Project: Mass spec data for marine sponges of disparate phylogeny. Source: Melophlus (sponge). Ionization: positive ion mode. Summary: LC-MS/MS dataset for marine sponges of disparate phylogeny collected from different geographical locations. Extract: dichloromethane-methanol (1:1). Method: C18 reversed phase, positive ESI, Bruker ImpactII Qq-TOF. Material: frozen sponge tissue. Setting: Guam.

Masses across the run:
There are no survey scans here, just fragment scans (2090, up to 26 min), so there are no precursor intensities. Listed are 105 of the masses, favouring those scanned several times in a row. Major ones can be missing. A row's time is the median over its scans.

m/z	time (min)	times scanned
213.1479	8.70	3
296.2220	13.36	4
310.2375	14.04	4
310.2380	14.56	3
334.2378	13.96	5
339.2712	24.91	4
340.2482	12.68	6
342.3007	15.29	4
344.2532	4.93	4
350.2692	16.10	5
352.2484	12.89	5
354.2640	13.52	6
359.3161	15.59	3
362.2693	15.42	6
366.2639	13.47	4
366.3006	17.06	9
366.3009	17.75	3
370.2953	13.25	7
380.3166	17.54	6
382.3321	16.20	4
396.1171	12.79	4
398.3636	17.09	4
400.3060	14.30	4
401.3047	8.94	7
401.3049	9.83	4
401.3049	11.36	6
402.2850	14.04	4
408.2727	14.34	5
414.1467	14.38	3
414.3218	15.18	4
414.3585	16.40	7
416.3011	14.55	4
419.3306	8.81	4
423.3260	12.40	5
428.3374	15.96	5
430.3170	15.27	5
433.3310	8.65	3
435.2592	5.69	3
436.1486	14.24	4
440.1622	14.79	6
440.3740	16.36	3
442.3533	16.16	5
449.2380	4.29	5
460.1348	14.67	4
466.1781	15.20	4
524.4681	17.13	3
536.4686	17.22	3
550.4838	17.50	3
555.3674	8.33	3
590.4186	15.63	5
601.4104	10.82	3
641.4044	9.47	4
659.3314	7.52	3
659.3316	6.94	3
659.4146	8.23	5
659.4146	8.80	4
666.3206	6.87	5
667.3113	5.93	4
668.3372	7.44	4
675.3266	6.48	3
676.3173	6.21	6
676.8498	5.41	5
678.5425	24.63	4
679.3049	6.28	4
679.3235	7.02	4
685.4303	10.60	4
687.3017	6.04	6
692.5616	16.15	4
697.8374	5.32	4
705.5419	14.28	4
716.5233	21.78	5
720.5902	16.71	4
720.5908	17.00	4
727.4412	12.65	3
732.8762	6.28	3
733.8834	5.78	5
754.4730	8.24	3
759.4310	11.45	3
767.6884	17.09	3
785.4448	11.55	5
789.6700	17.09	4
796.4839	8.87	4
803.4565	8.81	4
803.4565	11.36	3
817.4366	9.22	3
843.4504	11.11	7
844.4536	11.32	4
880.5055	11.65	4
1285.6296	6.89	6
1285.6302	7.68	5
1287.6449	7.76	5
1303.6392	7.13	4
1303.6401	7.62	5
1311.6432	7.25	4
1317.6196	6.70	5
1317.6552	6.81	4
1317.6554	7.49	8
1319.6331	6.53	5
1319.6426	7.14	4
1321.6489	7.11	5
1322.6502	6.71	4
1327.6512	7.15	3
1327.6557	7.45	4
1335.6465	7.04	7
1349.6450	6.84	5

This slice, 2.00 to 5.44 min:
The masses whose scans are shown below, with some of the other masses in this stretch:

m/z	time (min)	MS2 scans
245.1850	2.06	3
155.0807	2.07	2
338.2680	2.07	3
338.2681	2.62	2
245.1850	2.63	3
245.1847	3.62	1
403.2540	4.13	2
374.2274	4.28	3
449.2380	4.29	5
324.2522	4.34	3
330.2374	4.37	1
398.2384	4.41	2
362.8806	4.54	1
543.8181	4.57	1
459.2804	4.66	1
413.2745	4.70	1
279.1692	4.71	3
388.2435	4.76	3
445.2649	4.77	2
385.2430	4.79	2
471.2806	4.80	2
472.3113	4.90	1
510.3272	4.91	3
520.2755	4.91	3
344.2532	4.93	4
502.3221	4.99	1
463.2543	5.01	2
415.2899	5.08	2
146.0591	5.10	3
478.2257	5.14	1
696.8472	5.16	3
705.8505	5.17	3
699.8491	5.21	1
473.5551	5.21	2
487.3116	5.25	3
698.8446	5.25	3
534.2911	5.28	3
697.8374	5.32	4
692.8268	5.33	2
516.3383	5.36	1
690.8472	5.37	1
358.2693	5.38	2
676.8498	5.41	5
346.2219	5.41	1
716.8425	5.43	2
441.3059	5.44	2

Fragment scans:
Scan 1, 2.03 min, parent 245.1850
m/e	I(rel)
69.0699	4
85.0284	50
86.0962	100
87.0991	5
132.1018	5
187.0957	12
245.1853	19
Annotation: [M+H]+ of C12H24N2O3; probably H-Ile-Leu-OH, CCC(C)C(N)C(=O)NC(CC(C)C)C(=O)O or a near isomer. Likely class: Carboxylic acids and derivatives.

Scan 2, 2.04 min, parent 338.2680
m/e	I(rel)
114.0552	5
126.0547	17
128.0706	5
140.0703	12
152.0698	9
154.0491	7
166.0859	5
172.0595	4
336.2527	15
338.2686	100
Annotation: Fragments: 166.0859 C9H12NO2+, 154.0491 C7H8NO3+, 152.0698 C8H10NO2+, 140.0703 C7H10NO2+, 128.0706 C6H10NO2+, 114.0552 C5H8NO2+. [M+H]+ of C20H35NO3; probably CCCCCCCCCCCCCC(=O)c1c(O)c(C)n(C)c1O or a near isomer.
Ranked candidates for C20H35NO3 [M+H]+:
- CCCCCCCCCCCCCC(=O)c1c(O)c(C)n(C)c1O, p=19%
- CC(C)CCCCCCCCCCC(O)=C1C(=O)C(C)N(C)C1=O (in silico), p=7%
- 3-(1-hydroxypentadecylidene)-1-methylpyrrolidine-2,4-dione, CCCCCCCCCCCCCCC(O)=C1C(=O)CN(C)C1=O, p=5%
- CCC(C)CCCCCCCCCCC(O)=C1C(=O)CN(C)C1=O, p=4%
- not listed, p=65%

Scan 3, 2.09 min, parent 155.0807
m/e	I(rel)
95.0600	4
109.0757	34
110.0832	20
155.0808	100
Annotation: Fragments: 109.0757 C6H9N2+, 95.0600 C5H7N2+. C7H11N2O2+; most likely C7H10N2O2 as [M+H]+. No structure assigned.

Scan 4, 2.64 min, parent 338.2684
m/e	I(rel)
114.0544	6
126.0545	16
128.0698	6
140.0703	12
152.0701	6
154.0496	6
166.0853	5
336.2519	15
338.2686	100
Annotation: [M+H]+ of C20H35NO3; probably CCCCCCCCCCCCCC(=O)c1c(O)c(C)n(C)c1O or a near isomer.
Ranked candidates for C20H35NO3 [M+H]+:
- CCCCCCCCCCCCCC(=O)c1c(O)c(C)n(C)c1O, p=19%
- CC(C)CCCCCCCCCCC(O)=C1C(=O)C(C)N(C)C1=O (in silico), p=7%
- 3-(1-hydroxypentadecylidene)-1-methylpyrrolidine-2,4-dione, CCCCCCCCCCCCCCC(O)=C1C(=O)CN(C)C1=O, p=5%
- CCC(C)CCCCCCCCCCC(O)=C1C(=O)CN(C)C1=O, p=4%
- not listed, p=65%

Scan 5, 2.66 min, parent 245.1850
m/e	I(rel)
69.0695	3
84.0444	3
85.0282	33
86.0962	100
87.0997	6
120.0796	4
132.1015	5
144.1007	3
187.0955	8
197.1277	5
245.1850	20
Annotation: Assigned product ions: 197.1277 C10H17N2O2+, 132.1015 C6H14NO2+, 120.0796 C8H10N+, 86.0962 C5H12N+, 85.0282 C4H5O2+. [M+H]+ of C12H24N2O3; probably H-Ile-Leu-OH, CCC(C)C(N)C(=O)NC(CC(C)C)C(=O)O or a near isomer. Likely class: Carboxylic acids and derivatives.

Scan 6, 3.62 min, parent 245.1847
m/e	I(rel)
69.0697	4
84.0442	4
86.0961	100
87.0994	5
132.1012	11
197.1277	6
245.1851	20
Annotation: [M+H]+ of C12H24N2O3; probably Leucylleucine, CC(C)CC(N)C(=O)NC(CC(C)C)C(=O)O or a near isomer. Likely class: Carboxylic acids and derivatives.
Ranked candidates for C12H24N2O3 [M+H]+:
- Leucylleucine, CC(C)CC(N)C(=O)NC(CC(C)C)C(=O)O, p=20%
- H-Leu-Ile-OH, CCC(C)C(NC(=O)C(N)CC(C)C)C(=O)O, p=11%
- H-Ile-Leu-OH, CCC(C)C(N)C(=O)NC(CC(C)C)C(=O)O, p=6%
- Isoleucylisoleucine, CCC(C)C(N)C(=O)NC(C(=O)O)C(C)CC, p=3%
- not listed, p=60%

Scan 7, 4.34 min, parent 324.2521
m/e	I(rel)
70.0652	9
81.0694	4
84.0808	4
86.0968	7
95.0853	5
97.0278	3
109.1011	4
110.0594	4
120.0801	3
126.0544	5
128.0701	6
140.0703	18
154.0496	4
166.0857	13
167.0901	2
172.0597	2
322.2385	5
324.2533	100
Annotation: Assigned ions: 166.0857 C9H12NO2+, 140.0703 C7H10NO2+. C19H34NO3+; most likely C19H33NO3 as [M+H]+. No structure assigned.
Ranked candidates for C19H33NO3 [M+H]+:
- Melophlin O, CCC(C)CCCCCCCCC(O)=C1C(=O)C(C)N(C)C1=O, p=15%
- Melophlin C, CCCCCCCC(C)CCCC(O)=C1C(=O)C(C)N(C)C1=O, p=15%
- Melophlin N, CC(C)CCCCCCCCCC(O)=C1C(=O)C(C)N(C)C1=O, p=10%
- melophlin B, CCCCCCCCC(C)CCC(O)=C1C(=O)C(C)N(C)C1=O, p=9%
- not listed, p=51%

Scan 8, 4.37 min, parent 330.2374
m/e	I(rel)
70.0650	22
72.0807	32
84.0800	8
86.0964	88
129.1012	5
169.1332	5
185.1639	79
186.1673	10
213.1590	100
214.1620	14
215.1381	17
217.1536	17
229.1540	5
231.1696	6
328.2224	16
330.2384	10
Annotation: Best ion formula, uncertain: C16H32N3O4+.
Ranked candidates for C16H31N3O4 [M+H]+:
- Leu-Val-Val, CC(C)CC(N)C(=O)NC(C(=O)NC(C(=O)O)C(C)C)C(C)C, p=6%
- Ile-Val-Val, CCC(C)C(N)C(=O)NC(C(=O)NC(C(=O)O)C(C)C)C(C)C, p=4%
- Val-Ile-Val, CCC(C)C(NC(=O)C(N)C(C)C)C(=O)NC(C(=O)O)C(C)C, p=3%
- not listed, p=87%

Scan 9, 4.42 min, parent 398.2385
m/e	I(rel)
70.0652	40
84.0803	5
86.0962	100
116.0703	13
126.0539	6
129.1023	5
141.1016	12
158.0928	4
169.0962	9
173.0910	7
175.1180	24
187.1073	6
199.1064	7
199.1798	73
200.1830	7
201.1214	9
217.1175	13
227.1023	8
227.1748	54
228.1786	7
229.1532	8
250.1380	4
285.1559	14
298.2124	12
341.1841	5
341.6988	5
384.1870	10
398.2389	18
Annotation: Fragments with one fitting formula: 116.0703 C5H10NO2+, 86.0962 C5H12N+, 70.0652 C4H8N+. No confident formula. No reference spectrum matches.

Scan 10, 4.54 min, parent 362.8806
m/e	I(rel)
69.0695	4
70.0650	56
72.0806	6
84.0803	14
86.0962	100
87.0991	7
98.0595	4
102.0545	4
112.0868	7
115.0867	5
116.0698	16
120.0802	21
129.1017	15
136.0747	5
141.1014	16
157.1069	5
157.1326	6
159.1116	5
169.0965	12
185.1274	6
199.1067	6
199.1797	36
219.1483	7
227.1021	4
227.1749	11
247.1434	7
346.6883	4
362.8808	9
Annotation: Fragments with one fitting formula: 116.0698 C5H10NO2+, 86.0962 C5H12N+, 84.0803 C5H10N+, 72.0806 C4H10N+, 70.0650 C4H8N+. No confident formula. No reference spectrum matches.

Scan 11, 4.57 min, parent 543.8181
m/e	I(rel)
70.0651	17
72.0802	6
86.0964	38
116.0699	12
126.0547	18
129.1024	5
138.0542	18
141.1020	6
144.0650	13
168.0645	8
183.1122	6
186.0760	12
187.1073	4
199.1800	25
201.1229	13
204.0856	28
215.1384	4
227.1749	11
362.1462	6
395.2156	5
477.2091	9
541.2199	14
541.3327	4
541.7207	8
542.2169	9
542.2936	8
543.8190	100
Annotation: Fragments with one fitting formula: 116.0699 C5H10NO2+, 86.0964 C5H12N+, 72.0802 C4H10N+, 70.0651 C4H8N+. No confident formula. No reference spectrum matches.

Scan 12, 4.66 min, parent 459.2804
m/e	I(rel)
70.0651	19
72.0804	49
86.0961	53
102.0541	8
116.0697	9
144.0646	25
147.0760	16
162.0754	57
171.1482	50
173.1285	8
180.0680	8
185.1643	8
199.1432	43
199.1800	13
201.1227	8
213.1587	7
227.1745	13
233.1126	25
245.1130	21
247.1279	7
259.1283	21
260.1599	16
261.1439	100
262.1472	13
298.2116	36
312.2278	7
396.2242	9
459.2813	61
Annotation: Assigned product ions: 261.1439 C11H21N2O5+, 171.1482 C9H19N2O+, 162.0754 C6H12NO4+, 86.0961 C5H12N+. Best ion formula, uncertain: C21H39N4O7+.

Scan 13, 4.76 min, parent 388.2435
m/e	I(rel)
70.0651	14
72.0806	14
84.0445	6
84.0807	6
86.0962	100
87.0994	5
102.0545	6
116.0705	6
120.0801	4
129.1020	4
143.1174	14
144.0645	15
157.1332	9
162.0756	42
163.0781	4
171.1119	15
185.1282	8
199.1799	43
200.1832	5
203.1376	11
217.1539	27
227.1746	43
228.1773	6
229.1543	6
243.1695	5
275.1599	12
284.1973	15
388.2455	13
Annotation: Peaks explained: 227.1746 C12H23N2O2+, 86.0962 C5H12N+. Best ion formula, uncertain: C18H34N3O6+.

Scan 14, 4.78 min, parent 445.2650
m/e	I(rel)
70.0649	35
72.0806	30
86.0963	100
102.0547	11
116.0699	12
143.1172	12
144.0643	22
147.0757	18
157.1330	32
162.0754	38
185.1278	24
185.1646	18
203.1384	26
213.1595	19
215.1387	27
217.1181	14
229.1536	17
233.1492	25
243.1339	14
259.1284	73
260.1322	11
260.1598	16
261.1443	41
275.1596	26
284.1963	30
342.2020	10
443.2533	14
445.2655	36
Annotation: C20H37N4O7+; most likely C20H36N4O7 as [M+H]+. No structure assigned.

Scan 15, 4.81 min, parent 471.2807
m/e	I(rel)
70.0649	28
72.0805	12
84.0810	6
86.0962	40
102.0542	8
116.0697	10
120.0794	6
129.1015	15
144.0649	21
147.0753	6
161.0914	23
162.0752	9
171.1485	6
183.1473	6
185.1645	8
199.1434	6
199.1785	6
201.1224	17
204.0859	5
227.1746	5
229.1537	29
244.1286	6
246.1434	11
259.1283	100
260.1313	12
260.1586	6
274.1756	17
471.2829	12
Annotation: Fragments with one fitting formula: 116.0697 C5H10NO2+, 102.0542 C4H8NO2+, 86.0962 C5H12N+, 72.0805 C4H10N+, 70.0649 C4H8N+. No confident formula. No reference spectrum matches.

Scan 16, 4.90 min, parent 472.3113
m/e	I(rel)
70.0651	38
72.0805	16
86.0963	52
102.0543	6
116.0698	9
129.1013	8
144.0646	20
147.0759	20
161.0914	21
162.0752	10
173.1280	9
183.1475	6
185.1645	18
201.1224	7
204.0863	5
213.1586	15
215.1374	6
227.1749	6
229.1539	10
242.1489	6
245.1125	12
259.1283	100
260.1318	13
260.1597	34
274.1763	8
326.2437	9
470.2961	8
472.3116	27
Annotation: Best ion formula, uncertain: C22H42N5O6+.

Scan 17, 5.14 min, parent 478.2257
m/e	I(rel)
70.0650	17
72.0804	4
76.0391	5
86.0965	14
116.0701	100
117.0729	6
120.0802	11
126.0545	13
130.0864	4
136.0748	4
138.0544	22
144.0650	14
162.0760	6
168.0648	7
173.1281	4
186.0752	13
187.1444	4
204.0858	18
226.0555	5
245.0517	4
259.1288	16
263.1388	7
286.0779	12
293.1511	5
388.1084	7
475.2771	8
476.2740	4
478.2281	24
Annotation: Fragments with one fitting formula: 116.0701 C5H10NO2+, 86.0965 C5H12N+, 76.0391 C2H6NO2+, 70.0650 C4H8N+. No confident formula. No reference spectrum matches.

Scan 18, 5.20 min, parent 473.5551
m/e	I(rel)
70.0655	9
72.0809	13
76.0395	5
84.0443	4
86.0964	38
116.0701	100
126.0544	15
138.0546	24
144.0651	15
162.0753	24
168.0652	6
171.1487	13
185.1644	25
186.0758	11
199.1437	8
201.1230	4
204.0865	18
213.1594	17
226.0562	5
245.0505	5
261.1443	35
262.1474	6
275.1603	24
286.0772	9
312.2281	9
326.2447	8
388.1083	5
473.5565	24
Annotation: Fragments with one fitting formula: 116.0701 C5H10NO2+, 86.0964 C5H12N+, 76.0395 C2H6NO2+, 72.0809 C4H10N+, 70.0655 C4H8N+. No confident formula. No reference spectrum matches.

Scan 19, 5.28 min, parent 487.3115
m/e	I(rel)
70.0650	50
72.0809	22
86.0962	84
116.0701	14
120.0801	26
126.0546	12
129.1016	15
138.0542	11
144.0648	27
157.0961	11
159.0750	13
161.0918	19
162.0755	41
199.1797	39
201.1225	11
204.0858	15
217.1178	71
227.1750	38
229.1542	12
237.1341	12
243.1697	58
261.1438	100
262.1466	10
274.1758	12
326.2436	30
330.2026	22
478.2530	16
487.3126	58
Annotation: Fragments with one fitting formula: 116.0701 C5H10NO2+, 86.0962 C5H12N+, 72.0809 C4H10N+, 70.0650 C4H8N+. No confident formula. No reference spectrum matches.

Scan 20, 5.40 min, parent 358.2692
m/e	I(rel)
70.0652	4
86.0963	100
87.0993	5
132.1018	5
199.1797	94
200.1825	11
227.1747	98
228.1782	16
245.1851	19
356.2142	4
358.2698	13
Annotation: C18H36N3O4+; most likely C18H35N3O4 as [M+H]+. No structure assigned.
Ranked candidates for C18H35N3O4 [M+H]+:
- Leu-leu-leu, CC(C)CC(N)C(=O)NC(CC(C)C)C(=O)NC(CC(C)C)C(=O)O, p=15%
- Ile-Ile-Ile, CCC(C)C(N)C(=O)NC(C(=O)NC(C(=O)O)C(C)CC)C(C)CC, p=4%
- not listed, p=81%

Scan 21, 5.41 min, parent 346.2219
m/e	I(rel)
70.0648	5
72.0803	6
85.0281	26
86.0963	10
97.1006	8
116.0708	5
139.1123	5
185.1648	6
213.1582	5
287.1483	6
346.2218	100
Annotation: Neutral losses: C3H9N to 287.1483. Best ion formula, uncertain: C17H32NO6+. The call may need more than this one scan.

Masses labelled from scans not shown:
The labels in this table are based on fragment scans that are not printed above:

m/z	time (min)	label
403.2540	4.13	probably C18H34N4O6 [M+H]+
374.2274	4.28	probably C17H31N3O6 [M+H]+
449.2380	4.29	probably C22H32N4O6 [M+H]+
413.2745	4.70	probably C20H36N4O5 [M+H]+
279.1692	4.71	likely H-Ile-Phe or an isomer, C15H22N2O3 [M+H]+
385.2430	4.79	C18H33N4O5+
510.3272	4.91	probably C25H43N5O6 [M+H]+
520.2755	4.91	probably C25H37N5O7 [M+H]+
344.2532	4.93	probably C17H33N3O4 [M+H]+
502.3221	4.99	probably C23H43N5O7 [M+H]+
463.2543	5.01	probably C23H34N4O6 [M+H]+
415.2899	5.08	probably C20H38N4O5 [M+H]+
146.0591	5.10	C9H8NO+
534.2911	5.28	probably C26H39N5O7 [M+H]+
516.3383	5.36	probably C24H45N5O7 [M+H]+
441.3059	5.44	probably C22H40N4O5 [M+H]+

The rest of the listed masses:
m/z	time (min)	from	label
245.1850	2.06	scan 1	likely H-Ile-Leu-OH or an isomer, C12H24N2O3 [M+H]+
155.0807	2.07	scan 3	probably C7H10N2O2 [M+H]+
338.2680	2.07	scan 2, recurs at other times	likely CCCCCCCCCCCCCC(=O)c1c(O)c(C)n(C)c1O or an isomer, C20H35NO3 [M+H]+ (perhaps background, or a peak's tail)
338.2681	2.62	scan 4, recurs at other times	likely CCCCCCCCCCCCCC(=O)c1c(O)c(C)n(C)c1O or an isomer, C20H35NO3 [M+H]+ (perhaps background, or a peak's tail)
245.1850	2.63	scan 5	likely H-Ile-Leu-OH or an isomer, C12H24N2O3 [M+H]+
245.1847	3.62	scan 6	likely Leucylleucine or an isomer, C12H24N2O3 [M+H]+
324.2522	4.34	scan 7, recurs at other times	probably C19H33NO3 [M+H]+ (perhaps background, or a peak's tail)
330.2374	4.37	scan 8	tentatively C16H32N3O4+
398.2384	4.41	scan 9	unknown
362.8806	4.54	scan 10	unknown
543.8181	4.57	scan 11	unknown
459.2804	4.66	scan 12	tentatively C21H39N4O7+
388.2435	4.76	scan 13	tentatively C18H34N3O6+
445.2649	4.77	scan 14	probably C20H36N4O7 [M+H]+
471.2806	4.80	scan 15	unknown
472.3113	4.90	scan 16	tentatively C22H42N5O6+
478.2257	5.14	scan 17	unknown
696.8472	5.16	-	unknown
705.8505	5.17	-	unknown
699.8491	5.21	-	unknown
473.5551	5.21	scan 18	unknown
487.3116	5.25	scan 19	unknown
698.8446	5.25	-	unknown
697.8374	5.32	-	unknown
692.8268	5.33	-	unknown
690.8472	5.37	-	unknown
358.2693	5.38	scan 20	probably C18H35N3O4 [M+H]+
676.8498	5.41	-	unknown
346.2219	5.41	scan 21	tentatively C17H32NO6+
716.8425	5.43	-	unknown